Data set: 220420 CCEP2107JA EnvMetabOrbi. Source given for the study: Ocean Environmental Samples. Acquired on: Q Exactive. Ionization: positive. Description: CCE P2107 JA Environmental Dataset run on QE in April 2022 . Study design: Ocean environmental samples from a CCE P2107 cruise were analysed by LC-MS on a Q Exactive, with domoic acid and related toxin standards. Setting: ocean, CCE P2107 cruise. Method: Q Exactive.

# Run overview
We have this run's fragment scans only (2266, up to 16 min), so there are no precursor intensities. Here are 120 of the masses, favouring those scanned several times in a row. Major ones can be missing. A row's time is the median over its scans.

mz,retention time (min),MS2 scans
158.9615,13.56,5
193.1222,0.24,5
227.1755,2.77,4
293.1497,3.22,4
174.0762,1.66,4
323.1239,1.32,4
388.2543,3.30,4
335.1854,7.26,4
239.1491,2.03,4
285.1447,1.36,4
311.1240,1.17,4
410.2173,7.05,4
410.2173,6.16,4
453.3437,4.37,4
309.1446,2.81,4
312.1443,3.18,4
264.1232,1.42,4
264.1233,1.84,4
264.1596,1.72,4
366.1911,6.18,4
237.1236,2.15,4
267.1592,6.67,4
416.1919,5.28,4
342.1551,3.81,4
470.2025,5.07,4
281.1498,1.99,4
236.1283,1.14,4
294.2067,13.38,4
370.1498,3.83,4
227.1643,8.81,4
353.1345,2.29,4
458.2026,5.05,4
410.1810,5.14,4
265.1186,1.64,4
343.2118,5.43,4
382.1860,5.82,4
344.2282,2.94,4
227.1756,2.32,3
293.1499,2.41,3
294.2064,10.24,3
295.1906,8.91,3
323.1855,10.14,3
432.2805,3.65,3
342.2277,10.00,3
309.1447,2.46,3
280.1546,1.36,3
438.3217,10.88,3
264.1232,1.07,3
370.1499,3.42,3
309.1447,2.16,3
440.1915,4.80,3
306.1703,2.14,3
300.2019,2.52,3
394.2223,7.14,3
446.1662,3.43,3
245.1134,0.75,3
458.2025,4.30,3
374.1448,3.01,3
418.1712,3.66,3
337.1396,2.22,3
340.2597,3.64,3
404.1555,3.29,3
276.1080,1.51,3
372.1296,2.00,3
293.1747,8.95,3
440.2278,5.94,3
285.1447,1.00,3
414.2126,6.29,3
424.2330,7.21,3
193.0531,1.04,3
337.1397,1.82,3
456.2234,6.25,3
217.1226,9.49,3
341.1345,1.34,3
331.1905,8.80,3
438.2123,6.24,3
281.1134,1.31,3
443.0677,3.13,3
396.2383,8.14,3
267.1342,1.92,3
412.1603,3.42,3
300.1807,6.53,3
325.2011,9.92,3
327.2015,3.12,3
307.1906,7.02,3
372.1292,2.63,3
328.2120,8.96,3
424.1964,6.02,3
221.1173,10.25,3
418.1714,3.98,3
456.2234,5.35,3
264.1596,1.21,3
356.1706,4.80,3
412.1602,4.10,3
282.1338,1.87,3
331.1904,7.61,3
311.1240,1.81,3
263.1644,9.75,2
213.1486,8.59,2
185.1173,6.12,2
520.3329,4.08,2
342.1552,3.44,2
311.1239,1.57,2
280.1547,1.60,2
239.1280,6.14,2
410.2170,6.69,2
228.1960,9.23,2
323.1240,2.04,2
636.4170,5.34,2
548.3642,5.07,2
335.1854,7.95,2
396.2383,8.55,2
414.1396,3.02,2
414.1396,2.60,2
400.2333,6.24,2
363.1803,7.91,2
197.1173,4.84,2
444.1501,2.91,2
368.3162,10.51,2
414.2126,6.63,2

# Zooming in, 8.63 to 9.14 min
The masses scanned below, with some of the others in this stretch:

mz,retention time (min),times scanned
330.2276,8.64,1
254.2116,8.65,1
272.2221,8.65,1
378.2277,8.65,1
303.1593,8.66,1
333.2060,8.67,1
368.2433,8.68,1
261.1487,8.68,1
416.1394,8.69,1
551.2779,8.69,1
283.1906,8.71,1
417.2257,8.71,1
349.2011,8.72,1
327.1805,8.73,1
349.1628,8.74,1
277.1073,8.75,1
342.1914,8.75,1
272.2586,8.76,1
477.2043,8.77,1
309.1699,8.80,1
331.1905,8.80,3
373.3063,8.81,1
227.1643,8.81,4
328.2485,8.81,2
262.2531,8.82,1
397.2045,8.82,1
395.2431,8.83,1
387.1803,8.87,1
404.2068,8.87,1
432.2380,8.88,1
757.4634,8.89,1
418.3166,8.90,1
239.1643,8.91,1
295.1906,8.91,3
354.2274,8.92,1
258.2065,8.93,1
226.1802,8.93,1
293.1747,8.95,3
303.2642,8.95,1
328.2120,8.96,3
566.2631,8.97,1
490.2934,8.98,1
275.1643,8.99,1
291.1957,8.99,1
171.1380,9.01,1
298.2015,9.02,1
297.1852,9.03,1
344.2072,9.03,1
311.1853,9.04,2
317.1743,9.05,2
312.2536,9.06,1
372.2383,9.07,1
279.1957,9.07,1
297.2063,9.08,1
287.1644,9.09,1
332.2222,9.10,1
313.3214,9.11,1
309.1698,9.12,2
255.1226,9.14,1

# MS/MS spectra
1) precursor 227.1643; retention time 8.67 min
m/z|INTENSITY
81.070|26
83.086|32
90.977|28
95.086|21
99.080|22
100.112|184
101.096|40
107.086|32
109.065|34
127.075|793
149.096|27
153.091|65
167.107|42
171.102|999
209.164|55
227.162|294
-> C13H23O3+; most likely C13H22O3 as [M+H]+. No structure assigned. (p = 0.85).
Peak formulas, by exact mass: m/z 127.075 C7H11O2+ loss of C6H12O; m/z 153.091 C9H13O2+ loss of C4H10O; m/z 167.107 C10H15O2+ loss of C3H8O; m/z 171.102 C9H15O3+ loss of C4H8; m/z 227.162 C13H23O3+ precursor

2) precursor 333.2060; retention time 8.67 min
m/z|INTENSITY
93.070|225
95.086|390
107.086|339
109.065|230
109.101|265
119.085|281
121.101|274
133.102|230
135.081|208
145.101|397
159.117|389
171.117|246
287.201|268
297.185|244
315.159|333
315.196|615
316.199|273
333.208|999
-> The ion is C20H29O4+. (p = 1.00).
Peak formulas, by exact mass: m/z 93.070 C7H9+; m/z 95.086 C7H11+; m/z 107.086 C8H11+; m/z 109.065 C7H9O+; m/z 109.101 C8H13+; m/z 119.085 C9H11+; m/z 121.101 C9H13+; m/z 133.102 C10H13+; m/z 135.081 C9H11O+ loss of C11H18O3; m/z 145.101 C11H13+ loss of C9H16O4; m/z 159.117 C12H15+ loss of C8H14O4; m/z 171.117 C13H15+ loss of C7H14O4; m/z 287.201 C19H27O2+ loss of CH2O2; m/z 297.185 C20H25O2+ loss of 2 H2O; m/z 315.196 C20H27O3+ loss of H2O; m/z 333.208 C20H29O4+ precursor

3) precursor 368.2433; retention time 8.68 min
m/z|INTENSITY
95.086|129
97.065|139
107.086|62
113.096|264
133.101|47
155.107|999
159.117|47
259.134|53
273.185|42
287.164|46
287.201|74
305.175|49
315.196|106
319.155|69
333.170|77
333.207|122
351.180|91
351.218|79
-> The ion is C20H34NO5+. (p = 1.00).
Peak formulas, by exact mass: m/z 95.086 C7H11+; m/z 97.065 C6H9O+; m/z 107.086 C8H11+; m/z 113.096 C7H13O+; m/z 133.101 C10H13+; m/z 155.107 C9H15O2+; m/z 159.117 C12H15+; m/z 273.185 C18H25O2+; m/z 287.164 C18H23O3+; m/z 287.201 C19H27O2+; m/z 305.175 C18H25O4+; m/z 315.196 C20H27O3+ loss of 2 H2O + NH3; m/z 333.207 C20H29O4+ loss of H2O + NH3; m/z 351.218 C20H31O5+ loss of NH3

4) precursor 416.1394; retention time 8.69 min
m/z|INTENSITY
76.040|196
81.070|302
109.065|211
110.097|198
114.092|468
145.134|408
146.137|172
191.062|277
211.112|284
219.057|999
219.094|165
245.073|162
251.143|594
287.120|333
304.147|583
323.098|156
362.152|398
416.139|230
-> Best ion formula, uncertain: C20H28Cl2NO4+. (p = 0.69).
Peak formulas, by exact mass: m/z 76.040 C2H6NO2+; m/z 81.070 C6H9+; m/z 109.065 C7H9O+; m/z 110.097 C7H12N+; m/z 114.092 C6H12NO+; m/z 191.062 C12H12Cl+; m/z 211.112 C15H15O+; m/z 219.057 C13H12ClO+ loss of C7H16ClNO3; m/z 219.094 C14H16Cl+ loss of C6H12ClNO4; m/z 245.073 C12H17Cl2N+•; m/z 251.143 C18H19O+; m/z 287.120 C18H20ClO+; m/z 304.147 C18H23ClNO+ loss of C2H5ClO3; m/z 362.152 C20H25ClNO3+; m/z 416.139 C20H28Cl2NO4+ precursor

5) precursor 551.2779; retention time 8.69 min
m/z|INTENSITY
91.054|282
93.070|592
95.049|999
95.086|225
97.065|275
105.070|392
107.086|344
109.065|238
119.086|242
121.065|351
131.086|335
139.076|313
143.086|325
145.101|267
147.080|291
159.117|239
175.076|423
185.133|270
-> By mass alone: 159.117 C12H15+, 147.080 C10H11O+, 145.101 C11H13+, 143.086 C11H11+, 139.076 C8H11O2+, 131.086 C10H11+, 121.065 C8H9O+, 119.086 C9H11+, 109.065 C7H9O+, 107.086 C8H11+, 105.070 C8H9+, 97.065 C6H9O+, 95.086 C7H11+, 95.049 C6H7O+, 93.070 C7H9+, 91.054 C7H7+. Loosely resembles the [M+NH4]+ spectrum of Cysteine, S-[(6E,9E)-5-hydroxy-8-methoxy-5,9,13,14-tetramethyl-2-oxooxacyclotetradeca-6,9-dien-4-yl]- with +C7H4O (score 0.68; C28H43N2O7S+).

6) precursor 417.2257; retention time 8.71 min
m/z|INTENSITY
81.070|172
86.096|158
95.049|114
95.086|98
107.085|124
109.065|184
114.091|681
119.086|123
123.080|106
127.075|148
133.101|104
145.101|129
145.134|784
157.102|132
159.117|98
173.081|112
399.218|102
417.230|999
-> By mass alone: 159.117 C12H15+, 145.134 C7H17N2O+, 145.101 C11H13+, 133.101 C10H13+, 127.075 C7H11O2+, 123.080 C8H11O+, 119.086 C9H11+, 114.091 C6H12NO+, 109.065 C7H9O+, 107.085 C8H11+, 95.086 C7H11+, 95.049 C6H7O+, 86.096 C5H12N+, 81.070 C6H9+.

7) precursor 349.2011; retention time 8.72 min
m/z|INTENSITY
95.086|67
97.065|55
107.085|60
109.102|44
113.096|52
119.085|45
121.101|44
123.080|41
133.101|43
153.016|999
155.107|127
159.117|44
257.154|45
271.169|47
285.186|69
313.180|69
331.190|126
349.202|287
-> C20H29O5+; most likely C20H28O5 as [M+H]+. No structure assigned. Some main peaks are unassigned, so the spectrum may be mixed.

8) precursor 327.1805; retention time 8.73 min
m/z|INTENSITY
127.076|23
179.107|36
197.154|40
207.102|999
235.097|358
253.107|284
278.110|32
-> C17H27O6+; most likely C17H26O6 as [M+H]+. No structure assigned. (p = 0.87).
Peak formulas, by exact mass: m/z 207.102 C12H15O3+ loss of C5H12O3; m/z 253.107 C13H17O5+ loss of C4H10O

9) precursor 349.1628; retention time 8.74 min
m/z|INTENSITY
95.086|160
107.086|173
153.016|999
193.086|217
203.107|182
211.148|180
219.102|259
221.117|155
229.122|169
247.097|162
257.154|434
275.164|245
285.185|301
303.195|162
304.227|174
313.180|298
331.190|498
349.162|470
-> Appears at about the same time as scan 8, and together they fit one molecule, C17H26O6, as [M+H]+ there and [M+Na]+ here. That would make the ion C17H26NaO6+.
Peak formulas, by exact mass: m/z 95.086 C7H11+; m/z 107.086 C8H11+; m/z 153.016 C5H6NaO4+ loss of C12H20O2; m/z 193.086 C11H13O3+ loss of C6H13NaO3; m/z 203.107 C13H15O2+; m/z 211.148 C16H19+; m/z 219.102 C13H15O3+; m/z 221.117 C13H17O3+ loss of C4H9NaO3; m/z 229.122 C15H17O2+; m/z 247.097 C14H15O4+; m/z 257.154 C17H21O2+; m/z 275.164 C17H23O3+; m/z 349.162 C17H26NaO6+ precursor

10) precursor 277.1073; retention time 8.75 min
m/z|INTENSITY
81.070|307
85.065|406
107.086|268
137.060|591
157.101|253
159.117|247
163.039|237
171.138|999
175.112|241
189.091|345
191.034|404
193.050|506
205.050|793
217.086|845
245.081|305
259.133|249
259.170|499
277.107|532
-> The ion is C15H17O5+. (p = 1.00).
Peak formulas, by exact mass: m/z 81.070 C6H9+ loss of C9H8O5; m/z 85.065 C5H9O+ loss of C10H8O4; m/z 107.086 C8H11+ loss of C7H6O5; m/z 137.060 C8H9O2+ loss of C7H8O3; m/z 157.101 C12H13+ loss of C3H4O5; m/z 159.117 C12H15+ loss of C3H2O5; m/z 163.039 C9H7O3+ loss of C6H10O2; m/z 175.112 C12H15O+ loss of C3H2O4; m/z 189.091 C12H13O2+ loss of C3H4O3; m/z 191.034 C10H7O4+ loss of C5H10O; m/z 193.050 C10H9O4+ loss of C5H8O; m/z 205.050 C11H9O4+ loss of C4H8O; m/z 217.086 C13H13O3+ loss of C2H4O2; m/z 245.081 C14H13O4+ loss of CH4O; m/z 277.107 C15H17O5+ precursor

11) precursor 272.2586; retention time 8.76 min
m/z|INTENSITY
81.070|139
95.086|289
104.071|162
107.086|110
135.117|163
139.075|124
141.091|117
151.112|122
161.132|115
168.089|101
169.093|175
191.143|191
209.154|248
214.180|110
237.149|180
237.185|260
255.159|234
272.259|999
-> Best ion formula, uncertain: C16H34NO2+.

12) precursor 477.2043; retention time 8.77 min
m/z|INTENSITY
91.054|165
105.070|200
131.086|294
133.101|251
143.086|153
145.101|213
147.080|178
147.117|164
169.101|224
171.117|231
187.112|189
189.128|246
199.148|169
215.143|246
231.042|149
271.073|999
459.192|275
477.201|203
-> Ranked ion formulas (unconfirmed): C25H34O7P+, score 0.88. If right, neutral C25H33O7P, [M+H]+. If C25H34O7P+: fragment formulas: 271.073 C12H16O5P+, 231.042 C9H12O5P+, 215.143 C15H19O+, 199.148 C15H19+, 189.128 C13H17O+, 187.112 C13H15O+, 171.117 C13H15+, 169.101 C13H13+, 147.117 C11H15+, 147.080 C10H11O+, 145.101 C11H13+, 143.086 C11H11+, 133.101 C10H13+, 131.086 C10H11+, 105.070 C8H9+, 91.054 C7H7+.

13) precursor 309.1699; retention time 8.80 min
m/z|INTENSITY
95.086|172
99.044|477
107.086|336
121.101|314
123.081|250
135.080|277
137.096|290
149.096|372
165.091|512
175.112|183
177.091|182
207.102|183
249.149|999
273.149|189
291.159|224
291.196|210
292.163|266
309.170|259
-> The ion is C17H25O5+. A better scan would help confirm this. (p = 0.98).
Peak formulas, by exact mass: m/z 95.086 C7H11+; m/z 99.044 C5H7O2+; m/z 107.086 C8H11+; m/z 121.101 C9H13+ loss of C8H12O5; m/z 123.081 C8H11O+ loss of C9H14O4; m/z 135.080 C9H11O+ loss of C8H14O4; m/z 137.096 C9H13O+ loss of C8H12O4; m/z 149.096 C10H13O+ loss of C7H12O4; m/z 165.091 C10H13O2+ loss of C7H12O3; m/z 175.112 C12H15O+ loss of C5H10O4; m/z 177.091 C11H13O2+ loss of C6H12O3; m/z 207.102 C12H15O3+ loss of C5H10O2; m/z 249.149 C15H21O3+ loss of C2H4O2; m/z 273.149 C17H21O3+ loss of 2 H2O; m/z 291.159 C17H23O4+ loss of H2O; m/z 309.170 C17H25O5+ precursor

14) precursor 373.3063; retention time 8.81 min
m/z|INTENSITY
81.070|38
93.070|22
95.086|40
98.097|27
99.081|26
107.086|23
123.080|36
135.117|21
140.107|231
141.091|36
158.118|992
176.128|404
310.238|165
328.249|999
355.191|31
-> Best ion formula, uncertain: C20H41N2O4+. (p = 0.71).
Peak formulas, by exact mass: m/z 140.107 C8H14NO+; m/z 158.118 C8H16NO2+; m/z 176.128 C8H18NO3+ loss of C12H23NO; m/z 310.238 C18H32NO3+; m/z 328.249 C18H34NO4+ loss of C2H7N

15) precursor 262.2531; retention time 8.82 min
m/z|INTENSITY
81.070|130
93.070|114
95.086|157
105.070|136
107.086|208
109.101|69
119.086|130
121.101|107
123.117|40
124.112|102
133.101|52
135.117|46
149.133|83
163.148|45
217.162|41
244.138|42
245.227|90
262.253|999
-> The ion is C18H32N+. (p = 1.00).
Peak formulas, by exact mass: m/z 81.070 C6H9+ loss of C12H23N; m/z 93.070 C7H9+ loss of C11H23N; m/z 95.086 C7H11+ loss of C11H21N; m/z 105.070 C8H9+ loss of C10H23N; m/z 107.086 C8H11+ loss of C10H21N; m/z 109.101 C8H13+ loss of C10H19N; m/z 119.086 C9H11+ loss of C9H21N; m/z 121.101 C9H13+ loss of C9H19N; m/z 123.117 C9H15+ loss of C9H17N; m/z 124.112 C8H14N+ loss of C10H18; m/z 133.101 C10H13+ loss of C8H19N; m/z 135.117 C10H15+ loss of C8H17N; m/z 149.133 C11H17+ loss of C7H15N; m/z 163.148 C12H19+ loss of C6H13N; m/z 245.227 C18H29+ loss of NH3; m/z 262.253 C18H32N+ precursor

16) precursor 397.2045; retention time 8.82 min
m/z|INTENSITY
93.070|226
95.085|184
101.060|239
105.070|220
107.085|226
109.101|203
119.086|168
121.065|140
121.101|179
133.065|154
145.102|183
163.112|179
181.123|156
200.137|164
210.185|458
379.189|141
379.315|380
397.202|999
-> By mass alone: 145.102 C11H13+, 121.101 C9H13+, 121.065 C8H9O+, 119.086 C9H11+, 109.101 C8H13+, 107.085 C8H11+, 105.070 C8H9+, 101.060 C5H9O2+, 95.085 C7H11+, 93.070 C7H9+.

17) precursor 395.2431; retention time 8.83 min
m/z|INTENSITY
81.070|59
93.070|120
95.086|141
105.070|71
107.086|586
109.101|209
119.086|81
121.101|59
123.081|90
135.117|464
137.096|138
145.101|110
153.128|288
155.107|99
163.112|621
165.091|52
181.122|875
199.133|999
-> C22H35O6+; most likely C22H34O6 as [M+H]+. No structure assigned. (p = 0.86).
Peak formulas, by exact mass: m/z 81.070 C6H9+; m/z 93.070 C7H9+; m/z 95.086 C7H11+; m/z 105.070 C8H9+; m/z 107.086 C8H11+; m/z 109.101 C8H13+; m/z 119.086 C9H11+; m/z 121.101 C9H13+; m/z 123.081 C8H11O+; m/z 135.117 C10H15+; m/z 137.096 C9H13O+; m/z 145.101 C11H13+; m/z 153.128 C10H17O+; m/z 155.107 C9H15O2+; m/z 163.112 C11H15O+; m/z 165.091 C10H13O2+; m/z 181.122 C11H17O2+; m/z 199.133 C11H19O3+ loss of C11H16O3

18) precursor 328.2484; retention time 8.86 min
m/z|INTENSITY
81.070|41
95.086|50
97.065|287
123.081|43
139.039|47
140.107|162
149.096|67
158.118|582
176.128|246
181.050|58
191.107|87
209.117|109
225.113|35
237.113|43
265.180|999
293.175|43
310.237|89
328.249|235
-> The ion is C18H34NO4+. (p = 1.00).
Peak formulas, by exact mass: m/z 81.070 C6H9+; m/z 95.086 C7H11+; m/z 97.065 C6H9O+; m/z 123.081 C8H11O+; m/z 139.039 C7H7O3+; m/z 140.107 C8H14NO+ loss of C10H20O3; m/z 149.096 C10H13O+; m/z 158.118 C8H16NO2+ loss of C10H18O2; m/z 176.128 C8H18NO3+ loss of C10H16O; m/z 265.180 C16H25O3+; m/z 310.237 C18H32NO3+ loss of H2O; m/z 328.249 C18H34NO4+ precursor

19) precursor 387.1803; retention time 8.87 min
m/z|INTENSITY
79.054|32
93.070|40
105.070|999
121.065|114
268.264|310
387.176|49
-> C22H27O6+; most likely C22H26O6 as [M+H]+. No structure assigned. (p = 0.88).
Peak formulas, by exact mass: m/z 93.070 C7H9+; m/z 105.070 C8H9+; m/z 121.065 C8H9O+; m/z 387.176 C22H27O6+ precursor
Possible structures for C22H26O6 [M+H]+ (probability): Cc1ccc(C2OC3COC(c4ccc(C)cc4)OC3C(C(O)CO)O2)cc1 (0.51); Cc1ccc(C2OCC(C3OC(c4ccc(C)cc4)OC3C(O)CO)O2)cc1 (0.05); Cc1ccc(C2OCC(C(O)C(O)C3COC(c4ccc(C)cc4)O3)O2)cc1 (0.04); none of these (0.40)

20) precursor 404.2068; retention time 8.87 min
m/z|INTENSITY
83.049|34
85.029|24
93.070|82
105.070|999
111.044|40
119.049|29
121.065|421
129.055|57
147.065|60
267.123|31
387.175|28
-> Comes out with scan 19, and the two masses fit one molecule, C22H26O6, as [M+H]+ there and [M+NH4]+ here. The ion is then C22H30NO6+.
Peak formulas, by exact mass: m/z 93.070 C7H9+; m/z 105.070 C8H9+; m/z 121.065 C8H9O+; m/z 129.055 C6H9O3+; m/z 147.065 C6H11O4+
Possible structures for C22H26O6 [M+NH4]+ (probability): Cc1ccc(C2OC3COC(c4ccc(C)cc4)OC3C(C(O)CO)O2)cc1 (0.47); Cc1ccc(C2OCC(C(O)C(O)C3COC(c4ccc(C)cc4)O3)O2)cc1 (0.09); Cc1ccccc1C1OC2COC(c3ccccc3C)OC2C(C(O)CO)O1 (0.04); Cc1ccc(C2OCC(C3OC(c4ccc(C)cc4)OC3C(O)CO)O2)cc1 (0.03); none of these (0.37)

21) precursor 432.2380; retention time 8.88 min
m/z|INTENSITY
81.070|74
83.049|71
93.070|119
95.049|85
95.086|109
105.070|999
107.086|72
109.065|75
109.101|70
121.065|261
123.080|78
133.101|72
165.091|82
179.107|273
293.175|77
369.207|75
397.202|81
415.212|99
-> The ion is C24H34NO6+. (p = 0.97).
Peak formulas, by exact mass: m/z 81.070 C6H9+; m/z 83.049 C5H7O+; m/z 93.070 C7H9+; m/z 95.049 C6H7O+; m/z 95.086 C7H11+; m/z 105.070 C8H9+; m/z 107.086 C8H11+; m/z 109.065 C7H9O+; m/z 109.101 C8H13+; m/z 121.065 C8H9O+; m/z 123.080 C8H11O+; m/z 133.101 C10H13+; m/z 165.091 C10H13O2+; m/z 179.107 C11H15O2+; m/z 293.175 C17H25O4+ loss of C7H9NO2; m/z 369.207 C23H29O4+ loss of CH5NO2; m/z 397.202 C24H29O5+ loss of H2O + NH3; m/z 415.212 C24H31O6+ loss of NH3

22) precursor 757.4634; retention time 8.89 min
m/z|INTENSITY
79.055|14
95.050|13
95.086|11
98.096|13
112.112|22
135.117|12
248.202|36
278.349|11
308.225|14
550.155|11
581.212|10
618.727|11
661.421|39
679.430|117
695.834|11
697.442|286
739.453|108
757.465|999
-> C42H65N2O10+; most likely C42H64N2O10 as [M+H]+. No structure assigned. (p = 0.72).
Peak formulas, by exact mass: m/z 79.055 C6H7+; m/z 95.050 C6H7O+; m/z 98.096 C6H12N+; m/z 112.112 C7H14N+; m/z 135.117 C10H15+; m/z 248.202 C16H26NO+; m/z 661.421 C40H57N2O6+; m/z 679.430 C37H61NO10+•; m/z 697.442 C40H61N2O8+ loss of C2H4O2; m/z 739.453 C42H63N2O9+ loss of H2O; m/z 757.465 C42H65N2O10+ precursor
Possible structures for C42H64N2O10 [M+H]+ (probability): CNCCNCC1(O)C2OC(=O)C=C2C2C(CC3(O)C2(C)CCC2C3(O)CC3CC(C(C)C4CCCC4)CCC4C(O)CCC2(C=O)C34OC(C)=O)C1O (in silico) (0.05); CNCCNCC1(O)C2OC(=O)C=C2C2C(CC3(OC(C)=O)C2(C)CCC2C3(O)CC3CC(C(C)C4CCCC4)CCC4C(O)CCC2(C=O)C34O)C1O (in silico) (0.03); CNCCNCC1(O)C2OC(=O)C=C2C2C(CC3(O)C2(C)CCC2C3(O)CC3CC(C(C)C4CCCC4)CCC4C(OC(C)=O)CCC2(C=O)C34O)C1O (in silico) (0.03); none of these (0.89)

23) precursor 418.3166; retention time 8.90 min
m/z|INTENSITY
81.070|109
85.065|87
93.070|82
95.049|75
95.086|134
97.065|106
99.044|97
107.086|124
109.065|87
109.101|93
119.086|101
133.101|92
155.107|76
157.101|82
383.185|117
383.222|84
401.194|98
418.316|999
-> Best ion formula, uncertain: C22H44NO6+. A better scan would help confirm this. (p = 0.71).
Peak formulas, by exact mass: m/z 81.070 C6H9+; m/z 85.065 C5H9O+; m/z 93.070 C7H9+; m/z 95.049 C6H7O+; m/z 95.086 C7H11+; m/z 97.065 C6H9O+; m/z 99.044 C5H7O2+; m/z 107.086 C8H11+; m/z 109.065 C7H9O+; m/z 109.101 C8H13+; m/z 119.086 C9H11+; m/z 133.101 C10H13+; m/z 155.107 C9H15O2+; m/z 157.101 C12H13+; m/z 418.316 C22H44NO6+ precursor

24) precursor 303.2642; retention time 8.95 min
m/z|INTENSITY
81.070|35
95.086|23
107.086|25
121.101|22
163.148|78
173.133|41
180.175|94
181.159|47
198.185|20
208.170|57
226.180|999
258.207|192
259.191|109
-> Best ion formula, uncertain: C16H35N2O3+. (p = 0.60).
Peak formulas, by exact mass: m/z 163.148 C12H19+; m/z 208.170 C13H22NO+; m/z 226.180 C13H24NO2+; m/z 258.207 C14H28NO3+ loss of C2H7N

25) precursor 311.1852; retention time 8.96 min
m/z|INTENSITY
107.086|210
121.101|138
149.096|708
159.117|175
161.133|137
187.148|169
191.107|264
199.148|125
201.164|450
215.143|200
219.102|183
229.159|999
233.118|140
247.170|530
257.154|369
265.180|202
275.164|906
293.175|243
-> Level 3: related to the [M+H]+ ion of 5,8-Dihydroxy-3,5,8-trimethyl-4a,5,6,7,7a,8,9,9a-octahydroazuleno[6,5-b]furan-2(4H)-one, CC1=C2CC3C(CCC3(C)O)C(C)(O)CC2OC1=O, with +C2H4O (+44.0262 Da). Ion C17H27O5+, neutral C17H26O5. The scaffold is a hypothesis.
Peak formulas, by exact mass: m/z 107.086 C8H11+; m/z 121.101 C9H13+ loss of C8H14O5; m/z 149.096 C10H13O+ loss of C7H14O4; m/z 159.117 C12H15+ loss of C5H12O5; m/z 161.133 C12H17+ loss of C5H10O5; m/z 187.148 C14H19+ loss of C3H8O5; m/z 191.107 C12H15O2+ loss of C5H12O3; m/z 215.143 C15H19O+; m/z 229.159 C16H21O+; m/z 233.118 C14H17O3+; m/z 247.170 C16H23O2+ loss of CH2O2 + H2O; m/z 257.154 C17H21O2+ loss of 3 H2O; m/z 275.164 C17H23O3+ loss of 2 H2O; m/z 293.175 C17H25O4+ loss of H2O

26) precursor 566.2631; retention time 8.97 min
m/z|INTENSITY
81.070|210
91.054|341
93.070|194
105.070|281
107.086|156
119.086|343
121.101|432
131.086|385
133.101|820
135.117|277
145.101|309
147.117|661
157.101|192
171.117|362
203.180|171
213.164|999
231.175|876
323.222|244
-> Tentatively the lipid SQMG 16:4 (C25H40O11S, [M+NH4]+). (p = 0.56).
Peak formulas, by exact mass: m/z 81.070 C6H9+; m/z 91.054 C7H7+; m/z 93.070 C7H9+; m/z 105.070 C8H9+; m/z 107.086 C8H11+; m/z 119.086 C9H11+; m/z 121.101 C9H13+; m/z 131.086 C10H11+; m/z 133.101 C10H13+; m/z 135.117 C10H15+; m/z 145.101 C11H13+; m/z 147.117 C11H15+; m/z 157.101 C12H13+; m/z 171.117 C13H15+; m/z 203.180 C15H23+; m/z 213.164 C16H21+; m/z 231.175 C16H23O+; m/z 323.222 C19H31O4+

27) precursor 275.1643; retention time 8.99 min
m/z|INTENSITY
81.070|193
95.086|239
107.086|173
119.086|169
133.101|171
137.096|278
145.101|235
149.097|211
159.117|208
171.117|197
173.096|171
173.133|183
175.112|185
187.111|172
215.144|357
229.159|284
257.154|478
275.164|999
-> The ion is C17H23O3+. (p = 1.00).
Peak formulas, by exact mass: m/z 81.070 C6H9+ loss of C11H14O3; m/z 95.086 C7H11+ loss of C10H12O3; m/z 107.086 C8H11+ loss of C9H12O3; m/z 119.086 C9H11+ loss of C8H12O3; m/z 133.101 C10H13+ loss of C7H10O3; m/z 137.096 C9H13O+ loss of C8H10O2; m/z 145.101 C11H13+ loss of C6H10O3; m/z 149.097 C10H13O+ loss of C7H10O2; m/z 159.117 C12H15+ loss of C5H8O3; m/z 171.117 C13H15+ loss of C4H8O3; m/z 173.096 C12H13O+ loss of C5H10O2; m/z 173.133 C13H17+ loss of C4H6O3; m/z 175.112 C12H15O+ loss of C5H8O2; m/z 187.111 C13H15O+ loss of C4H8O2; m/z 215.144 C15H19O+ loss of C2H4O2; m/z 229.159 C16H21O+ loss of CH2O2; m/z 257.154 C17H21O2+ loss of H2O; m/z 275.164 C17H23O3+ precursor

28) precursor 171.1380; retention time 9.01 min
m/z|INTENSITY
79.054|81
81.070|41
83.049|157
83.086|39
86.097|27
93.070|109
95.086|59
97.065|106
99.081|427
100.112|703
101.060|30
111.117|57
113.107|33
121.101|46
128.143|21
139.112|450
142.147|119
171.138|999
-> C10H19O2+; most likely C10H18O2 as [M+H]+. No structure assigned. (p = 0.96).
Peak formulas, by exact mass: m/z 79.054 C6H7+; m/z 81.070 C6H9+ loss of C4H10O2; m/z 83.049 C5H7O+ loss of C5H12O; m/z 83.086 C6H11+ loss of C4H8O2; m/z 93.070 C7H9+; m/z 95.086 C7H11+ loss of C3H8O2; m/z 97.065 C6H9O+ loss of C4H10O; m/z 99.081 C6H11O+ loss of C4H8O; m/z 101.060 C5H9O2+ loss of C5H10; m/z 111.117 C8H15+ loss of C2H4O2; m/z 121.101 C9H13+; m/z 139.112 C9H15O+ loss of CH4O; m/z 171.138 C10H19O2+ precursor

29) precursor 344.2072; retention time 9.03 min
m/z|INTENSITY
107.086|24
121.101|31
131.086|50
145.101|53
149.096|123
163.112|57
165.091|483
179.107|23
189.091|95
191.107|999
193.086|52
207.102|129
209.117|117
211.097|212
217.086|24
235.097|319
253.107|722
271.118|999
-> C17H30NO6+; most likely C17H26O6 as [M+NH4]+. No structure assigned. Some main peaks are unassigned, so the spectrum may be mixed.

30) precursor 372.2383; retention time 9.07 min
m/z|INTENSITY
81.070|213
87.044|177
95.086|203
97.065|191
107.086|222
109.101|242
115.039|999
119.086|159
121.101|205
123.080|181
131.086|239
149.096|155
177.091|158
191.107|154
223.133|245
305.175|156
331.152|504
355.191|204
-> Best ion formula, uncertain: C19H34NO6+. (p = 0.67).
Peak formulas, by exact mass: m/z 81.070 C6H9+; m/z 87.044 C4H7O2+; m/z 95.086 C7H11+; m/z 97.065 C6H9O+; m/z 107.086 C8H11+; m/z 109.101 C8H13+; m/z 115.039 C5H7O3+; m/z 119.086 C9H11+; m/z 121.101 C9H13+; m/z 123.080 C8H11O+; m/z 131.086 C10H11+; m/z 149.096 C10H13O+; m/z 177.091 C11H13O2+; m/z 191.107 C12H15O2+; m/z 223.133 C13H19O3+ loss of C6H15NO3; m/z 305.175 C18H25O4+

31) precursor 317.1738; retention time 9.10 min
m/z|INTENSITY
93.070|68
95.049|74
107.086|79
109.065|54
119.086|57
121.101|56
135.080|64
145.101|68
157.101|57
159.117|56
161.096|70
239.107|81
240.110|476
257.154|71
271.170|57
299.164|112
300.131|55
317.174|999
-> The ion is C19H25O4+. (p = 1.00).
Peak formulas, by exact mass: m/z 93.070 C7H9+; m/z 95.049 C6H7O+; m/z 107.086 C8H11+; m/z 109.065 C7H9O+; m/z 119.086 C9H11+ loss of C10H14O4; m/z 121.101 C9H13+ loss of C10H12O4; m/z 135.080 C9H11O+ loss of C10H14O3; m/z 145.101 C11H13+ loss of C8H12O4; m/z 157.101 C12H13+ loss of C7H12O4; m/z 159.117 C12H15+ loss of C7H10O4; m/z 161.096 C11H13O+ loss of C8H12O3; m/z 239.107 C16H15O2+; m/z 257.154 C17H21O2+ loss of C2H4O2; m/z 271.170 C18H23O2+ loss of CH2O2; m/z 299.164 C19H23O3+ loss of H2O; m/z 317.174 C19H25O4+ precursor

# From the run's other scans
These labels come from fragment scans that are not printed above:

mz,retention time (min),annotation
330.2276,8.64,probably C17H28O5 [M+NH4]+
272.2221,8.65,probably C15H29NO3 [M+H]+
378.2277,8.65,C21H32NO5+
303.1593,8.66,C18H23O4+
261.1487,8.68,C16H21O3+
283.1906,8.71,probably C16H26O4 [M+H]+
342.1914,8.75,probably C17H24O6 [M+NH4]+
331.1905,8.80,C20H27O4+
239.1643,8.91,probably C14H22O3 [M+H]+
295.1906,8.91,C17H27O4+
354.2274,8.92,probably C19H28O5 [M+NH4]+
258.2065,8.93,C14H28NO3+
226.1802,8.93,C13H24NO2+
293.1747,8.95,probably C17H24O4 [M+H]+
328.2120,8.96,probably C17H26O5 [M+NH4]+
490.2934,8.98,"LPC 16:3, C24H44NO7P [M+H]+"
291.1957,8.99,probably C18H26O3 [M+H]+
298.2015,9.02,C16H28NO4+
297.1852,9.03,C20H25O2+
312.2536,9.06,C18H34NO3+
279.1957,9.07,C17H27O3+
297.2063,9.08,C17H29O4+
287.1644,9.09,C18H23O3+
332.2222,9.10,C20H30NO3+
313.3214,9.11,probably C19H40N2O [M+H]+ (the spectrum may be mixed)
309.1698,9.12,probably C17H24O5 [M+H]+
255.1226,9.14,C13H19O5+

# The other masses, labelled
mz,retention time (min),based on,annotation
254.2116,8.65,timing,probably [M+H-H2O]+ of the molecule that gives 272.2221 (C15H29NO3)
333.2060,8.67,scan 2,C20H29O4+
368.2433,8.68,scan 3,C20H34NO5+
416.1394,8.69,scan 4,tentatively C20H28Cl2NO4+
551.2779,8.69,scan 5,unknown
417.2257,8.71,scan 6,unknown
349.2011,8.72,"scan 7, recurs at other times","probably C20H28O5 [M+H]+ (the spectrum may be mixed) (perhaps background, or a peak's tail)"
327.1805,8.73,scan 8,probably C17H26O6 [M+H]+
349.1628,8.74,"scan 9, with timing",probably [M+Na]+ of the molecule that gives 327.1805 (C17H26O6)
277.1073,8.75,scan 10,C15H17O5+
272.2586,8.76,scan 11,tentatively C16H34NO2+
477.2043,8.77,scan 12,unknown
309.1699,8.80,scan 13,probably C17H25O5+
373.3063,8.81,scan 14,tentatively C20H41N2O4+
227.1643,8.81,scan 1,probably C13H22O3 [M+H]+
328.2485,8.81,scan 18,C18H34NO4+
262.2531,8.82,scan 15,C18H32N+
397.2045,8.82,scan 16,unknown
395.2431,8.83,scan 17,probably C22H34O6 [M+H]+
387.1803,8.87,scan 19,probably C22H26O6 [M+H]+
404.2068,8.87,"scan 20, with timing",probably [M+NH4]+ of the molecule that gives 387.1803 (C22H26O6)
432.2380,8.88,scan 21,C24H34NO6+
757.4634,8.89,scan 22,probably C42H64N2O10 [M+H]+
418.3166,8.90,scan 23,tentatively C22H44NO6+
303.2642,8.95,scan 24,tentatively C16H35N2O3+
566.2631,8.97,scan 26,"tentatively SQMG 16:4, C25H40O11S [M+NH4]+"
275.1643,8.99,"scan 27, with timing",probably [M+H-H2O]+ of the molecule that gives 293.1747 (C17H24O4)
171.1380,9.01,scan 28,probably C10H18O2 [M+H]+
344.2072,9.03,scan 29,probably C17H26O6 [M+NH4]+ (the spectrum may be mixed)
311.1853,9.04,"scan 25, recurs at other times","probably C17H26O5 [M+H]+ (perhaps background, or a peak's tail)"
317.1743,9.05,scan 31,C19H25O4+
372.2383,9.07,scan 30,tentatively C19H34NO6+

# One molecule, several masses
- At 8.65 min, 2 masses probably come from one molecule, C15H29NO3: 272.2221 [M+H]+ and 254.2116 [M+H-H2O]+.
- At 8.73 min, 2 masses probably come from one molecule, C17H26O6: 327.1805 [M+H]+ and 349.1628 [M+Na]+.
- At 8.87 min, 2 masses probably come from one molecule, C22H26O6: 387.1803 [M+H]+ and 404.2068 [M+NH4]+.
- At 8.95 min, 2 masses probably come from one molecule, C17H24O4: 293.1747 [M+H]+ and 275.1643 [M+H-H2O]+.